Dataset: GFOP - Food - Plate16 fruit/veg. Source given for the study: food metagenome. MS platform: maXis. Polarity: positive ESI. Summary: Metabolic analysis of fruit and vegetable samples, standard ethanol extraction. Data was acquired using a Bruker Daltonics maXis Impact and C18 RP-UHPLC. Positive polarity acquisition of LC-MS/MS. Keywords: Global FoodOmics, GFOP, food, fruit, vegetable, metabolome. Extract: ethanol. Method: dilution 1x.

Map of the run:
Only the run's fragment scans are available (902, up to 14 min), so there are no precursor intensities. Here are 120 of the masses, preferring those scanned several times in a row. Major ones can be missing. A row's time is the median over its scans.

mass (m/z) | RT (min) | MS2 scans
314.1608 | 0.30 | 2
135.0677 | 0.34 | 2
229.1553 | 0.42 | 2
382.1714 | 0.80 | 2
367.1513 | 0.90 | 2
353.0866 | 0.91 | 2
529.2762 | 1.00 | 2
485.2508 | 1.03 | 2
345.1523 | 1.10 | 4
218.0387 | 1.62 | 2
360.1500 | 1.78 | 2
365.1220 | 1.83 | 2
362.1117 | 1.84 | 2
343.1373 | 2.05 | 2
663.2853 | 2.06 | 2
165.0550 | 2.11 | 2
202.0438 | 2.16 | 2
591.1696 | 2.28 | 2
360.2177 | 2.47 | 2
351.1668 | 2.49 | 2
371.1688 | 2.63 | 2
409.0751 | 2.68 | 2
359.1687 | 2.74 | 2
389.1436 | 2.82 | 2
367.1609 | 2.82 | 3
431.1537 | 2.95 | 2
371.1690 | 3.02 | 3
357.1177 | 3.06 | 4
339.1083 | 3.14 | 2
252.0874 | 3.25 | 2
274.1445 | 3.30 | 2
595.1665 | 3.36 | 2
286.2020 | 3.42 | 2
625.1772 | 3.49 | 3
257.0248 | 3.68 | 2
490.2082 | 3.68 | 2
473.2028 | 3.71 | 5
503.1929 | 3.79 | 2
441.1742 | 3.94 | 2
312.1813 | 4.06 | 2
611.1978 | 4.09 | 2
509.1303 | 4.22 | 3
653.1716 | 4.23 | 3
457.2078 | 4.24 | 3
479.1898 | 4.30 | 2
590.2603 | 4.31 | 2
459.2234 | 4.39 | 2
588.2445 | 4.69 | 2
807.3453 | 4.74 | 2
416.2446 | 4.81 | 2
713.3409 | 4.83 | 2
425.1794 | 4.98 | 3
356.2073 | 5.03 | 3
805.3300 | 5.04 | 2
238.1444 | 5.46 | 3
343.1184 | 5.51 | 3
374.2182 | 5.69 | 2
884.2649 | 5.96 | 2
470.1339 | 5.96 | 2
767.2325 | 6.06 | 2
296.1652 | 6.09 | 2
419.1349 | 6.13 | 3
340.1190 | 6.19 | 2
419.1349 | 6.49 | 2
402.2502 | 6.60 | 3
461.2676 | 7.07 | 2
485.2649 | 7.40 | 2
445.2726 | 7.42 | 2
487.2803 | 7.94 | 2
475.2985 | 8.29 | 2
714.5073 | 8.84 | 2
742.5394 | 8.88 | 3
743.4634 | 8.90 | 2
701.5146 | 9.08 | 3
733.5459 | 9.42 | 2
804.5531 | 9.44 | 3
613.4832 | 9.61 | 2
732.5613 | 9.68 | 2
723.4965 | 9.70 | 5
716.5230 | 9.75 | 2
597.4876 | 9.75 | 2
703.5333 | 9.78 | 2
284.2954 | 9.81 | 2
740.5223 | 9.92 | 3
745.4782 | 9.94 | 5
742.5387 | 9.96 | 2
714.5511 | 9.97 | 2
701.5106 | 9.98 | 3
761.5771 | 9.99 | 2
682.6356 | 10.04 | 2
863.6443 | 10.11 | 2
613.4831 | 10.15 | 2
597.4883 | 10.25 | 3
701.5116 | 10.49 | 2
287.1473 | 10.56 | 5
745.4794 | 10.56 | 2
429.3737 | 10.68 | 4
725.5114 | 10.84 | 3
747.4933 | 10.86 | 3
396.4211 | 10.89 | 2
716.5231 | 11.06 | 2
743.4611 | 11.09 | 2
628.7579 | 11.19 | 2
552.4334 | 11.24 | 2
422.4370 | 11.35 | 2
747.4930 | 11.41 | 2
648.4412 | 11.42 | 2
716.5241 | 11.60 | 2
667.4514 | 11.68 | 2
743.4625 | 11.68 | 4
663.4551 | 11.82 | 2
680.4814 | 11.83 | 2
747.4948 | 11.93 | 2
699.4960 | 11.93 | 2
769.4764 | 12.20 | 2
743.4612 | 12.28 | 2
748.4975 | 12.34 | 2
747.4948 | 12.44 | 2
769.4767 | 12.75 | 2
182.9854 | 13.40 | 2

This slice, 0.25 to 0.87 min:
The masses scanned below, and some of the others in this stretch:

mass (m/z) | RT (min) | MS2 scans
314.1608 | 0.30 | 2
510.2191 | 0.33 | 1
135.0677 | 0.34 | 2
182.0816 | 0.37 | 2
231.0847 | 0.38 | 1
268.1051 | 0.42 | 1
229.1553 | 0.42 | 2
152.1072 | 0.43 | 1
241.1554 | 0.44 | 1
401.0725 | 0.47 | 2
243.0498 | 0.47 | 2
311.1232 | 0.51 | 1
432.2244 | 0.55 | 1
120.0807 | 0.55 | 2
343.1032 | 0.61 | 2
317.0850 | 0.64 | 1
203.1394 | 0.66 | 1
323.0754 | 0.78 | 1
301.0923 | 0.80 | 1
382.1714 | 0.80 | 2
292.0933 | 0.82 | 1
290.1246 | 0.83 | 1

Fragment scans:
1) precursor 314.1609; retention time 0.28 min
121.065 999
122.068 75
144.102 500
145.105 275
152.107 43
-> Ion C15H24NO6+, likely [M+H]+ of C15H23NO6; structure open.
Peak formulas, by exact mass:
  152.107: C9H14NO+
  144.102: C7H14NO2+
  121.065: C8H9O+
Possible structures for C15H23NO6 [M+H]+ (probability):
  CNCCc1ccc(OC2OC(CO)C(O)C(O)C2O)cc1 (in silico): 19%
  other: 81%

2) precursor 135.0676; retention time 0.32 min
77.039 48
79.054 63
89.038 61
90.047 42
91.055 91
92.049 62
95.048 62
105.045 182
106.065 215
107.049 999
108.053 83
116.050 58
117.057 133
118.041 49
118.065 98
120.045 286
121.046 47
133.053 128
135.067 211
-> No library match. Formula: undetermined. Precursor loses H2O to 117.057. By mass alone: 118.065 C8H8N+, 107.049 C7H7O+, 106.065 C7H8N+, 105.045 C6H5N2+, 92.049 C6H6N+, 91.055 C7H7+, 79.054 C6H7+.

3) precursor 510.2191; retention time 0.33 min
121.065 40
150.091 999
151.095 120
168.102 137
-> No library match. Formula: undetermined. By mass alone: 168.102 C9H14NO2+, 150.091 C9H12NO+.

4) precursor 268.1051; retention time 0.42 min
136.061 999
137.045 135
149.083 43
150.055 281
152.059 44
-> Likely Adenosine, Nc1ncnc2c1ncn2C1OC(CO)C(O)C1O (C10H13N5O4, [M+H]+). Class: Purine nucleosides.
Peak formulas, by exact mass:
  150.055: C8H8NO2+
  137.045: C5H5N4O+
  136.061: C5H6N5+ protonated adenine
Possible structures for C10H13N5O4 [M+H]+ (probability):
  Adenosine, Nc1ncnc2c1ncn2C1OC(CO)C(O)C1O: 74%
  other: 26%

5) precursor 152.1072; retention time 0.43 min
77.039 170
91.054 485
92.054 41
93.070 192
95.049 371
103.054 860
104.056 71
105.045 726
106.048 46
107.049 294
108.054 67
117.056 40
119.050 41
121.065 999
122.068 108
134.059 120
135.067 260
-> Composition C9H14NO+; not identified further.
Peak formulas, by exact mass:
  121.065: C8H9O+ (CH5N lost)
  107.049: C7H7O+ (C2H7N lost)
  103.054: C8H7+
  95.049: C6H7O+ (C3H7N lost)
  93.070: C7H9+ (C2H5NO lost)
  91.054: C7H7+ (C2H7NO lost)
  77.039: C6H5+ (C3H9NO lost)

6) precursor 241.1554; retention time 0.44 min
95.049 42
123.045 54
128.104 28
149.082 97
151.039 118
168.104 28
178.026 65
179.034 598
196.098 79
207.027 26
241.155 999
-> Composition C12H21N2O3+; not identified further. This scan alone may not settle the call.

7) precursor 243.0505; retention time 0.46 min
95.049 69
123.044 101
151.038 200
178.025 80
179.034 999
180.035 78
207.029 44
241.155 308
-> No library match. Formula: undetermined. Precursor loses CH2O2 + H2O to 179.034. By mass alone: 123.044 C7H7O2+, 95.049 C6H7O+.

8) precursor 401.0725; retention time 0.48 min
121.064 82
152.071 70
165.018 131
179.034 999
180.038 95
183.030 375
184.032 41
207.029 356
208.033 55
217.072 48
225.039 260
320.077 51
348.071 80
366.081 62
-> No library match. Candidate ion formulas, none certain: C13H19N2NaO9P+ 0.25. Precursor loses C6H8O6 to 225.039. By mass alone: 152.071 C8H10NO2+.

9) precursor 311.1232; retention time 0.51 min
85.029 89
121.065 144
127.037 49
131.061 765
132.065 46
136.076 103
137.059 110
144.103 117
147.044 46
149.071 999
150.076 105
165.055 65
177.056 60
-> Tentative composition C14H19N2O6+.
Peak formulas, by exact mass:
  165.055: C9H9O3+
  149.071: C8H9N2O+
  147.044: C9H7O2+
  137.059: C8H9O2+
  136.076: C8H10NO+
  131.061: C8H7N2+
  121.065: C8H9O+
  85.029: C4H5O2+

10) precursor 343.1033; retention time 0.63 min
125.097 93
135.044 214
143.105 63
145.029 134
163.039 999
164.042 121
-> Likely Caffeic acid hexoside, O=C(C=Cc1ccc(O)c(O)c1)OC1OC(CO)C(O)C(O)C1O or a close isomer (C15H18O9, [M+H]+). Class: Cinnamic acids and derivatives.
Peak formulas, by exact mass:
  163.039: C9H7O3+
  145.029: C9H5O2+
  135.044: C8H7O2+
  125.097: C8H13O+
Possible structures for C15H18O9 [M+H]+ (probability):
  Caffeic acid hexoside, O=C(C=Cc1ccc(O)c(O)c1)OC1OC(CO)C(O)C(O)C1O: 29%
  Caffeic acid 3-glucoside, O=C(O)C=Cc1ccc(O)c(OC2OC(CO)C(O)C(O)C2O)c1: 4%
  other: 67%

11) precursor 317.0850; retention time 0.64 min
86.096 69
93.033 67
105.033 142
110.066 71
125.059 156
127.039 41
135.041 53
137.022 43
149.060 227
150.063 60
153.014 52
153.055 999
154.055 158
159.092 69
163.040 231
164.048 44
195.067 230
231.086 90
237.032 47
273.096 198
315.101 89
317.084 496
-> Composition C11H18NaO9+; not identified further. Another ion of the same compound would help confirm this.
Peak formulas, by exact mass:
  317.084: C11H18NaO9+ precursor
  231.086: C10H15O6+ (CH3NaO3 lost)
  153.055: C8H9O3+
  149.060: C9H9O2+
  137.022: C5H6NaO3+
  135.041: C6H8NaO2+
  127.039: C6H7O3+
  125.059: C7H9O2+
  105.033: C7H5O+
  93.033: C6H5O+

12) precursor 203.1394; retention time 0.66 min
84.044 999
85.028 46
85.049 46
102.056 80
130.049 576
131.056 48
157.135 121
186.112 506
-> Tentative composition C9H19N2O3+. The call may need more than this one scan.
Peak formulas, by exact mass:
  186.112: C9H16NO3+ (NH3 lost)
  85.028: C4H5O2+
  84.044: C4H6NO+

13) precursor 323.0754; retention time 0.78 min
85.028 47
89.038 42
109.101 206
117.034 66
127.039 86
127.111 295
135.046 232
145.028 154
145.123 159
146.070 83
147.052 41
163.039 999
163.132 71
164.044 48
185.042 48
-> Ion C13H16NaO8+, likely [M+Na]+ of C13H16O8; structure open. Another ion of the same compound would help confirm this.
Peak formulas, by exact mass:
  185.042: C6H10NaO5+
  163.039: C9H7O3+
  145.028: C9H5O2+
  127.039: C6H7O3+
  117.034: C8H5O+
  109.101: C8H13+
  89.038: C7H5+
  85.028: C4H5O2+

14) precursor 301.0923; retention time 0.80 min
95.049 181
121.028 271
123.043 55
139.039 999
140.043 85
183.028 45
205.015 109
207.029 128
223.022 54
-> Elutes with scan 13, and together they fit one molecule, C13H16O8, as [M+Na]+ there and [M+H]+ here. The ion is then C13H17O8+.
Peak formulas, by exact mass:
  207.029: C10H7O5+
  183.028: C8H7O5+
  139.039: C7H7O3+
  121.028: C7H5O2+
  95.049: C6H7O+
Possible structures for C13H16O8 [M+H]+ (probability):
  Benzoic acid + 1O, O-Hex, O=C(O)c1ccc(OC2OC(CO)C(O)C(O)C2O)cc1: 10%
  1-(4-Hydroxybenzoyl)glucose, O=C(OC1OC(CO)C(O)C(O)C1O)c1ccc(O)cc1: 9%
  other: 81%

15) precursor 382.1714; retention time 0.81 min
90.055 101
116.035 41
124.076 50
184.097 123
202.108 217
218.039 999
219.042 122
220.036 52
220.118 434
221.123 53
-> Composition C15H28NO10+; not identified further. Much of the strong signal is not assigned to this ion.

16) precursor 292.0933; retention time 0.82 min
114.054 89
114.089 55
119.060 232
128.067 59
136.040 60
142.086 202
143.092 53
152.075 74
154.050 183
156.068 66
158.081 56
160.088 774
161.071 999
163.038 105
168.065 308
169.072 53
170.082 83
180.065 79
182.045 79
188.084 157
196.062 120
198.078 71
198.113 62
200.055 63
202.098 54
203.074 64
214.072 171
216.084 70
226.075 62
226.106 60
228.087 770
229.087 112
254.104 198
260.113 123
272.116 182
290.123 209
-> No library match. Candidate ion formulas, none certain: C13H14N3O5+ 0.87. If right, neutral C13H13N3O5, [M+H]+. Under C13H14N3O5+: fragment formulas: 214.072 C9H12NO5+, 202.098 C11H12N3O+, 200.055 C8H10NO5+, 182.045 C8H8NO4+, 180.065 C9H10NO3+, 168.065 C8H10NO3+, 163.038 C9H7O3+, 161.071 C9H9N2O+, 160.088 C9H10N3+, 154.050 C7H8NO3+, 136.040 C7H6NO2+, 119.060 C7H7N2+, 114.054 C5H8NO2+.

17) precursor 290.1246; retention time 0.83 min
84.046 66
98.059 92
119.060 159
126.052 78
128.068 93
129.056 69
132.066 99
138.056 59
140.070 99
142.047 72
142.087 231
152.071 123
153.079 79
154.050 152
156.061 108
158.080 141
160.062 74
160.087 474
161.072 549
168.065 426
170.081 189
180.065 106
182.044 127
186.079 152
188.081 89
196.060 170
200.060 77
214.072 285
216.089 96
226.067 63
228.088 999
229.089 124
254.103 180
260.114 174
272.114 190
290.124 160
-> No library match. Formula: undetermined. Precursor loses H2O to 272.114, CH2O to 260.114, 2 H2O to 254.103. By mass alone: 154.050 C7H8NO3+, 152.071 C8H10NO2+, 142.087 C7H12NO2+, 132.066 C5H10NO3+, 119.060 C7H7N2+.

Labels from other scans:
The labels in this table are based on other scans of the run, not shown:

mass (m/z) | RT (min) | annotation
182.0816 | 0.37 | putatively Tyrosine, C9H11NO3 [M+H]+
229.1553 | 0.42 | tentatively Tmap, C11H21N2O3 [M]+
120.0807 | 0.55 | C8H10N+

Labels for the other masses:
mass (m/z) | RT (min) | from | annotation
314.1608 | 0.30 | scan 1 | probably C15H23NO6 [M+H]+
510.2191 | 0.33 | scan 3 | no label
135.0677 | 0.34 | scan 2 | no label
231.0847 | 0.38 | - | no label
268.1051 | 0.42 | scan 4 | likely Adenosine, C10H13N5O4 [M+H]+
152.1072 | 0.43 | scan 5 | C9H14NO+
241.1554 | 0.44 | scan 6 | probably C12H21N2O3+
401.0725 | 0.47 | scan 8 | no label
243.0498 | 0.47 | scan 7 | no label
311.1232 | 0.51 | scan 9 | tentatively C14H19N2O6+
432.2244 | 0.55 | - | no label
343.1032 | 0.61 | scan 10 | likely Caffeic acid hexoside or an isomer, C15H18O9 [M+H]+
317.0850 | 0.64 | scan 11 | probably C11H18NaO9+
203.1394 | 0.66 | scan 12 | tentatively C9H19N2O3+
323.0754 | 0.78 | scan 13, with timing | probably [M+Na]+ of the molecule that gives 301.0923 (C13H16O8)
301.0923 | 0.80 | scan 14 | probably C13H16O8 [M+H]+
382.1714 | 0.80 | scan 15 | probably C15H28NO10+ (the spectrum may be mixed)
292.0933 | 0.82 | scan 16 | no label
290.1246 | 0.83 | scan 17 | no label

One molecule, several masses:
- At 0.80 min, 2 masses probably come from one molecule, C13H16O8: 301.0923 [M+H]+ and 323.0754 [M+Na]+.